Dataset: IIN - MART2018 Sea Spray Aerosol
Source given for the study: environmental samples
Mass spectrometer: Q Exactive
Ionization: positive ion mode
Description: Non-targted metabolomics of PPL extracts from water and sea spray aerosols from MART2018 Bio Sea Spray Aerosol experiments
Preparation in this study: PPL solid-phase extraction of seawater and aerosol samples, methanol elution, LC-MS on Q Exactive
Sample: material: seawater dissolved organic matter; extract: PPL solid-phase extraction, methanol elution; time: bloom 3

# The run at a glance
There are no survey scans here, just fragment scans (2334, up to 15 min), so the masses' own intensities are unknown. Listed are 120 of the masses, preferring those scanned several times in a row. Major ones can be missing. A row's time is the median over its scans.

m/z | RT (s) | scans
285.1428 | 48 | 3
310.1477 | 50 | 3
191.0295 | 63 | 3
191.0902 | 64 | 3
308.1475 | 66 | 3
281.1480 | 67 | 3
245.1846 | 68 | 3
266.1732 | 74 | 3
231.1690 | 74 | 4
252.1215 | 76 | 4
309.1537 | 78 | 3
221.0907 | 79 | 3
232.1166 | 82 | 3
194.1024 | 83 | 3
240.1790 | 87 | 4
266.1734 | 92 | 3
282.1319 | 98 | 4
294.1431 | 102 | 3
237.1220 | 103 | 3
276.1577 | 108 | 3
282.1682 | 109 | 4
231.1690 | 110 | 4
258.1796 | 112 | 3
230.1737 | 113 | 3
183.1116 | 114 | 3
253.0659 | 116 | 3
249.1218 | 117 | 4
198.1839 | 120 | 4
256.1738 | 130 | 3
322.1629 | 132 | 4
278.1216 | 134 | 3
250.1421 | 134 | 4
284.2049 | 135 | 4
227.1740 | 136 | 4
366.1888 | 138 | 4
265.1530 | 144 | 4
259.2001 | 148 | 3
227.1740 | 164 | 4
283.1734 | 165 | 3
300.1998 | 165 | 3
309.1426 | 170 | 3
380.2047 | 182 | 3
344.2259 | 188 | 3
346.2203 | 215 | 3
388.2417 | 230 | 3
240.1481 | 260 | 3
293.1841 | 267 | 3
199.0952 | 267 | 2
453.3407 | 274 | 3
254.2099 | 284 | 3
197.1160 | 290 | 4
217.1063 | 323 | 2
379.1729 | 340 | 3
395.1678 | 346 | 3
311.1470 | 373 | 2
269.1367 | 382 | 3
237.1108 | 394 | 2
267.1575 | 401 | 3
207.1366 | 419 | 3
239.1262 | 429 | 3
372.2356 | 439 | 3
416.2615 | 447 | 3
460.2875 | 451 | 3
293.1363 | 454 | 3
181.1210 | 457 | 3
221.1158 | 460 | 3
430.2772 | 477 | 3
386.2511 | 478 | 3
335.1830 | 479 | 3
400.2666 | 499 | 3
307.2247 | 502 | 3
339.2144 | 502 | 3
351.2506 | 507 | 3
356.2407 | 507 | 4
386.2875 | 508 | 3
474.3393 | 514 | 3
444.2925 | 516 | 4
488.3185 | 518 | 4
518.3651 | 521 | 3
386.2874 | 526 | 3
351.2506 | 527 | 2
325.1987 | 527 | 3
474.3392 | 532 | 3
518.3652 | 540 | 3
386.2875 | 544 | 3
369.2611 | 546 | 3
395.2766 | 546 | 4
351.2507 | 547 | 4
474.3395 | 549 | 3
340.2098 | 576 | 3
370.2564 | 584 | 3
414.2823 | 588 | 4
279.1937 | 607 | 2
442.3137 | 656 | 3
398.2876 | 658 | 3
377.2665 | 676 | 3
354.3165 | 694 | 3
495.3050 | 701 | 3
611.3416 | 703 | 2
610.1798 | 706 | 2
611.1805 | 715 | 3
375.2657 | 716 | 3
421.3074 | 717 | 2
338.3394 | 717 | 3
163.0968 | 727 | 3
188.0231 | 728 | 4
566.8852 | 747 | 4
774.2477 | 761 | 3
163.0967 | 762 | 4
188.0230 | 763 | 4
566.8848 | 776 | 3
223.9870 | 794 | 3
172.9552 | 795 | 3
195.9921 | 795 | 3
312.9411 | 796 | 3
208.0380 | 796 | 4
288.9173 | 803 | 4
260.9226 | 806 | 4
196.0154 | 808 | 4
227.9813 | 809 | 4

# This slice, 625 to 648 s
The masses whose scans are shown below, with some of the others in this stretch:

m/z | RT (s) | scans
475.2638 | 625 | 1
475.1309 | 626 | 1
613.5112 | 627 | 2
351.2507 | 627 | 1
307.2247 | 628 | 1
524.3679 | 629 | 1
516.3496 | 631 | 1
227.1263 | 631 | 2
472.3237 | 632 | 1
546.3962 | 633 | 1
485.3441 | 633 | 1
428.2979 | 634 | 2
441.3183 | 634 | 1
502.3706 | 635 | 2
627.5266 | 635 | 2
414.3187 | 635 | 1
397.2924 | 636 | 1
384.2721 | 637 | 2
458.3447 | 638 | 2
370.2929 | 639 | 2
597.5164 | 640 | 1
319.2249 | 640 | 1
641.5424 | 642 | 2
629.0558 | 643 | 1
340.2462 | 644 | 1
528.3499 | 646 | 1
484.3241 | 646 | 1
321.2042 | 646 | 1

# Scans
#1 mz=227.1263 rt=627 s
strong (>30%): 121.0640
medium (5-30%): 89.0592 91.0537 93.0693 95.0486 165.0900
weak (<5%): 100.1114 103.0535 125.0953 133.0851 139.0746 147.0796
Fragment formulas: 165.0900 C10H13O2+, 121.0640 C8H9O+, 95.0486 C6H7O+, 93.0693 C7H9+, 91.0537 C7H7+, 89.0592 C4H9O2+. Ion formula C12H19O4+; adduct and structure open.

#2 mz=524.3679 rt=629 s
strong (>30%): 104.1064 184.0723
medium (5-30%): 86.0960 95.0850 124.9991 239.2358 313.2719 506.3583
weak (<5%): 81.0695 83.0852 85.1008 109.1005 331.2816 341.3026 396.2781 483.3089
Assigned ions: 506.3583 C26H53NO6P+, 313.2719 C19H37O3+, 239.2358 C16H31O+, 184.0723 C5H15NO4P+, 104.1064 C5H14NO+, 86.0960 C5H12N+. [M+H]+ of LPC 18:0, C26H54NO7P (rule-based lipid annotation). Branching and the place of the chain on the backbone are not determined.

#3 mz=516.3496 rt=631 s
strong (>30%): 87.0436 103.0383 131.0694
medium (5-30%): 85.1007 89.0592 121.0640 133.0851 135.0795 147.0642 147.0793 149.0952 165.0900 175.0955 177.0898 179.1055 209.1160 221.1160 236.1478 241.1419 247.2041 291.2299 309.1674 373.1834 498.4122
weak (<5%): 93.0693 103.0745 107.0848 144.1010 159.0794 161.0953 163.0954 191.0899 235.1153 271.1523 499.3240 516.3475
Assigned product ions: 241.1419 C13H21O4+, 236.1478 C10H22NO5+, 131.0694 C6H11O3+, 121.0640 C8H9O+, 103.0383 C4H7O3+, 87.0436 C4H7O2+. Ion formula C27H50NO8+; adduct and structure open.

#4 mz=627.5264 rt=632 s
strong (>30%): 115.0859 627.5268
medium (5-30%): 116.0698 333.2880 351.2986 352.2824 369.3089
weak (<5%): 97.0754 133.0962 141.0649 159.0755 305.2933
Assigned ions: 369.3089 C21H41N2O3+, 351.2986 C21H39N2O2+, 115.0859 C5H11N2O+. Likely formula C36H70N2O6 ([M+H]+, ion C36H71N2O6+).

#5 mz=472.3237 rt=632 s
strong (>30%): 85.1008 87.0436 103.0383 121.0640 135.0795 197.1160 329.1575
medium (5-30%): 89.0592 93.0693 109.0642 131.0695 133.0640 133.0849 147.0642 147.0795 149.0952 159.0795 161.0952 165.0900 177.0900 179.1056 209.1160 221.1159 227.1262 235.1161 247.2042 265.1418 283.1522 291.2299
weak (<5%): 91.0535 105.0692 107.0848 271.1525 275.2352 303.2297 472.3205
Fragments: 197.1160 C11H17O3+, 103.0383 C4H7O3+, 87.0436 C4H7O2+. Tentatively CCCCCCCCCc1ccc(OCCOCCOCCOCCOCC(=O)O)cc1 or a related isomer (C25H42O7, [M+NH4]+).
Possible structures for C25H42O7 [M+NH4]+ (probability):
- CCCCCCCCCc1ccc(OCCOCCOCCOCCOCC(=O)O)cc1 0.21
- CCC(C)CCC(CC)c1ccc(OCCOCCOCCOCCOCC(=O)O)cc1 0.09
- CCCCCCC(C)(C)c1ccc(OCCOCCOCCOCCOCC(=O)O)cc1 (in silico) 0.05
- not listed 0.65

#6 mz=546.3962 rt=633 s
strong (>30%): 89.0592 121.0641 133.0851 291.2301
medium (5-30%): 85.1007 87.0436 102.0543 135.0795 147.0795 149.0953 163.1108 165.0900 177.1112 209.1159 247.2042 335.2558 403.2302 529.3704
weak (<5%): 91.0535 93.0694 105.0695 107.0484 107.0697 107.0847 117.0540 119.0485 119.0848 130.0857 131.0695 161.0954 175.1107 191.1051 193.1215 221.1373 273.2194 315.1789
Assigned product ions: 291.2301 C19H31O2+, 121.0641 C8H9O+. Ion formula C29H56NO8+; adduct and structure open.

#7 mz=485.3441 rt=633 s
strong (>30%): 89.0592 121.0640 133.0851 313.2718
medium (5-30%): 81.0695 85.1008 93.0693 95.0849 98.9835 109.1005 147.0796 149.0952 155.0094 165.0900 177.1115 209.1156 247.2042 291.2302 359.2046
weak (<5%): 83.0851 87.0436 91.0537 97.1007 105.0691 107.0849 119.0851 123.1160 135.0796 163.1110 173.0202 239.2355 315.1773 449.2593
Fragment formulas: 313.2718 C19H37O3+, 291.2302 C19H31O2+, 247.2042 C17H27O+, 165.0900 C10H13O2+, 121.0640 C8H9O+, 85.1008 C6H13+. Tentatively CCCCCCCCCc1ccc(OCCOCCOCCOCCOCCOCCO)cc1 or a related isomer (C27H48O7, [M+H]+).
Possible structures for C27H48O7 [M+H]+ (probability):
- CCCCCCCCCc1ccc(OCCOCCOCCOCCOCCOCCO)cc1 0.11
- CCCCCCC(C)(C)c1ccc(OCCOCCOCCOCCOCCOCCO)cc1 0.11
- not listed 0.78

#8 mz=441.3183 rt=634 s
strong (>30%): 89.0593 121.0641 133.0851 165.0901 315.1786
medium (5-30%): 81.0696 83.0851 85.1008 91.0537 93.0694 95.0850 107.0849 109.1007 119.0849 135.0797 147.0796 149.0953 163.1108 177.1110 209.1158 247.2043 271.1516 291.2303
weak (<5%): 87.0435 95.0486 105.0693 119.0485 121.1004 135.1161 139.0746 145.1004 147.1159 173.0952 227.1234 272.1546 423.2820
Peaks explained: 315.1786 C16H27O6+, 165.0901 C10H13O2+, 121.0641 C8H9O+, 85.1008 C6H13+. Ion formula C25H45O6+; adduct and structure open. Likely class: Benzene and substituted derivatives.

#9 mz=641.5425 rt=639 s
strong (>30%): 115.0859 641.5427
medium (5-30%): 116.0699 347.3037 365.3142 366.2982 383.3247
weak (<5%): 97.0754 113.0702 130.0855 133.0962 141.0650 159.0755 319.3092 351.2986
Fragment formulas: 383.3247 C22H43N2O3+, 365.3142 C22H41N2O2+, 115.0859 C5H11N2O+. Likely formula C37H72N2O6 ([M+H]+, ion C37H73N2O6+).
Possible structures for C37H72N2O6 [M+H]+ (probability):
- CC(C)CCCCCCCCCCCC(CC(=O)NC(CCCN)C(=O)O)OC(=O)CC(O)CCCCCCCCCC(C)C (in silico) 0.12
- CC(C)CCCCCCCCCCCC(O)CC(=O)NC(CCCN)C(=O)OC(CCCCCCCCCC(C)C)CC(=O)O (in silico) 0.04
- not listed 0.84

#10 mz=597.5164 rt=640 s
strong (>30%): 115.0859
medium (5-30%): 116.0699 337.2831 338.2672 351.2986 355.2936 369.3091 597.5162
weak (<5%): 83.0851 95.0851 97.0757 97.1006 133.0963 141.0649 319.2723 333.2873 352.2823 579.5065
Peaks explained: 355.2936 C20H39N2O3+, 337.2831 C20H37N2O2+, 116.0699 C5H10NO2+, 115.0859 C5H11N2O+. Likely formula C35H68N2O5 ([M+H]+, ion C35H69N2O5+). Likely class: Carboxylic acids and derivatives.
Possible structures for C35H68N2O5 [M+H]+ (probability):
- CCCCCCCCCCCCC(CC(=O)NC(CCCN)C(=O)O)OC(=O)CCCCCCCCCCCC(C)C (in silico) 0.10
- CC(C)CCCCCCCCCCCC(=O)OC(CCCCCCCCCC(C)C)CC(=O)NC(CCCN)C(=O)O (in silico) 0.05
- CCCCCCCCCCCCCCC(=O)OC(CCCCCCC)CCCCCCC(=O)NC(CCCN)C(=O)O 0.03
- 5-amino-2-(9-undecanoyloxynonadecanoylamino)pentanoic acid, CCCCCCCCCCC(=O)OC(CCCCCCCCCC)CCCCCCCC(=O)NC(CCCN)C(=O)O 0.03
- not listed 0.79

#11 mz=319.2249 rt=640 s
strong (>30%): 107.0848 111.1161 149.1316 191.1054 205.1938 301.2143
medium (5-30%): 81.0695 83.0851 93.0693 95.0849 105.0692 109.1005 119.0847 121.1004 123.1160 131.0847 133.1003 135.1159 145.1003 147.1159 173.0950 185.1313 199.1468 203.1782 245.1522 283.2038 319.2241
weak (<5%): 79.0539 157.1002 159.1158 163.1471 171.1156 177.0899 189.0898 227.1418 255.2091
Assigned ions: 301.2143 C20H29O2+, 191.1054 C12H15O2+, 149.1316 C11H17+, 121.1004 C9H13+, 107.0848 C8H11+, 93.0693 C7H9+. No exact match. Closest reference: FA 18:3;O ([M+H-H2O]+ 277.2162), shifted by +42.0106 (+C2H2O). Ion formula C20H31O3+. The scaffold is a hypothesis.

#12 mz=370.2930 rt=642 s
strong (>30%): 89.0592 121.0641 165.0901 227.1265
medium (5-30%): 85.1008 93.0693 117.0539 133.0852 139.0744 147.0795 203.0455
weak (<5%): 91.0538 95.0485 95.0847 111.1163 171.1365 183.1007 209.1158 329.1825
Fragments: 227.1265 C12H19O4+, 121.0641 C8H9O+. Likely formula C21H36O4 ([M+NH4]+, ion C21H40NO4+). Likely class: Phenol ethers.
Possible structures for C21H36O4 [M+NH4]+ (probability):
- CCCCCCC(C)(C)c1ccc(OCCOCCOCCO)cc1 0.29
- not listed 0.71

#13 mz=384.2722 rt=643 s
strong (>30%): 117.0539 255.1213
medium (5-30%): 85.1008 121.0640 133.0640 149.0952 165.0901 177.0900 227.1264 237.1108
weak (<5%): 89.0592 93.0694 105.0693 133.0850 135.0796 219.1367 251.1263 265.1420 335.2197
Assigned ions: 255.1213 C13H19O5+, 227.1264 C12H19O4+, 117.0539 C5H9O3+. Likely formula C21H34O5 ([M+NH4]+, ion C21H38NO5+).
Possible structures for C21H34O5 [M+NH4]+ (probability):
- COC(=O)COCCOCCOc1ccc(C(C)(C)CC(C)(C)C)cc1 (in silico) 0.17
- not listed 0.83

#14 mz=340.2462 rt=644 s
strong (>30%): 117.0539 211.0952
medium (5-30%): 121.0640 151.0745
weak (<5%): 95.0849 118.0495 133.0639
Assigned product ions: 211.0952 C11H15O4+, 151.0745 C9H11O2+, 121.0640 C8H9O+, 117.0539 C5H9O3+. Ion formula C19H34NO4+; adduct and structure open. Likely class: Benzene and substituted derivatives.

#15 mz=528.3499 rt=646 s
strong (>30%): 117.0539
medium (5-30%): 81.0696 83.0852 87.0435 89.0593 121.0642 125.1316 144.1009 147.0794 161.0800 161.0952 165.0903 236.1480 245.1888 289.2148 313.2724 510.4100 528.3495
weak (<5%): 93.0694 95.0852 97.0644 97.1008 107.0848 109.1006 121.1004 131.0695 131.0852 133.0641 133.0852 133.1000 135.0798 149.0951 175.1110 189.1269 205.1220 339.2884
Assigned product ions: 289.2148 C19H29O2+, 236.1480 C10H22NO5+, 117.0539 C5H9O3+, 83.0852 C6H11+. Ion formula C28H50NO8+; adduct and structure open.

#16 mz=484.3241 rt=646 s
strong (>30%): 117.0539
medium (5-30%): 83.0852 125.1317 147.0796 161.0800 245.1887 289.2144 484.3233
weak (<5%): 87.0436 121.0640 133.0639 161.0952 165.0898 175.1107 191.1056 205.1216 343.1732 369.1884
Fragments: 289.2144 C19H29O2+, 125.1317 C9H17+, 117.0539 C5H9O3+, 83.0852 C6H11+. Ion formula C26H46NO7+; adduct and structure open.

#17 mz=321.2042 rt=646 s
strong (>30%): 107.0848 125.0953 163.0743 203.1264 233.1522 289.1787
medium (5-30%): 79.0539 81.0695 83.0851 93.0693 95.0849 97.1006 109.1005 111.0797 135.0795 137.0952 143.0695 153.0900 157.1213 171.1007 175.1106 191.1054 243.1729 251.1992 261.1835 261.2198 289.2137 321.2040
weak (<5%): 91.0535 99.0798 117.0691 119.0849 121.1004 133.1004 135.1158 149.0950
Fragments: 289.1787 C18H25O3+, 233.1522 C15H21O2+, 203.1264 C10H19O4+, 163.0743 C10H11O2+, 125.0953 C8H13O+, 107.0848 C8H11+. Likely formula C19H28O4 ([M+H]+, ion C19H29O4+).

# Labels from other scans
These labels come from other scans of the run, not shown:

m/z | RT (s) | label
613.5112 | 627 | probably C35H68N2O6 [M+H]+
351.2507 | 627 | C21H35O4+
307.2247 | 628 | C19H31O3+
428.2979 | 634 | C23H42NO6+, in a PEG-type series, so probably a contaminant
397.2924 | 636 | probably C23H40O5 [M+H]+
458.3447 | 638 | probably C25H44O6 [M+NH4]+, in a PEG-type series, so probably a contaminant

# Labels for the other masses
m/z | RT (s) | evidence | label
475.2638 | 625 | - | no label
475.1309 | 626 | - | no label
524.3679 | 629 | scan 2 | LPC 18:0, C26H54NO7P [M+H]+
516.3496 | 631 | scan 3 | C27H50NO8+, in a PEG-type series, so probably a contaminant
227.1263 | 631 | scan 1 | C12H19O4+
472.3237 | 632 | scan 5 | tentatively CCCCCCCCCc1ccc(OCCOCCOCCOCCOCC(=O)O)cc1 or an isomer, C25H42O7 [M+NH4]+, usually a lab contaminant
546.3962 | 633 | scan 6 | C29H56NO8+, in a PEG-type series, so probably a contaminant
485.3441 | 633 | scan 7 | tentatively CCCCCCCCCc1ccc(OCCOCCOCCOCCOCCOCCO)cc1 or an isomer, C27H48O7 [M+H]+, usually a lab contaminant
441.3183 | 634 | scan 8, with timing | probably [M+H]+ of the molecule that gives 458.3447 (C25H44O6), in a PEG-type series, so probably a contaminant
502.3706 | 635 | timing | probably [M+NH4]+ of the molecule that gives 485.3441 (tentatively CCCCCCCCCc1ccc(OCCOCCOCCOCCOCCOCCO)cc1 or an isomer), usually a lab contaminant
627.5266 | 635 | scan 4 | probably C36H70N2O6 [M+H]+
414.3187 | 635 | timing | probably [M+NH4]+ of the molecule that gives 397.2924 (C23H40O5)
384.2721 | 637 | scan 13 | probably C21H34O5 [M+NH4]+, in a PEG-type series, so probably a contaminant
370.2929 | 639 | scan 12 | probably C21H36O4 [M+NH4]+, in a PEG-type series, so probably a contaminant
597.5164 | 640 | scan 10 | probably C35H68N2O5 [M+H]+
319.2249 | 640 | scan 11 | C20H31O3+
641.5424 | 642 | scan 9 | probably C37H72N2O6 [M+H]+
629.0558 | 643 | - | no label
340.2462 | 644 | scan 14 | C19H34NO4+, in a PEG-type series, so probably a contaminant
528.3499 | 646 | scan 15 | C28H50NO8+
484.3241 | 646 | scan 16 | C26H46NO7+
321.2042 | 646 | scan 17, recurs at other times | probably C19H28O4 [M+H]+ (perhaps background, or a peak's tail)

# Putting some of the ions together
- At 633 s, 2 masses probably come from one molecule, tentatively CCCCCCCCCc1ccc(OCCOCCOCCOCCOCCOCCO)cc1 or an isomer (C27H48O7), usually a lab contaminant: 485.3441 [M+H]+ and 502.3706 [M+NH4]+.
- At 636 s, 2 masses probably come from one molecule, C23H40O5: 397.2924 [M+H]+ and 414.3187 [M+NH4]+.
- At 638 s, 2 masses probably come from one molecule, C25H44O6, in a PEG-type series, so probably a contaminant: 458.3447 [M+NH4]+ and 441.3183 [M+H]+.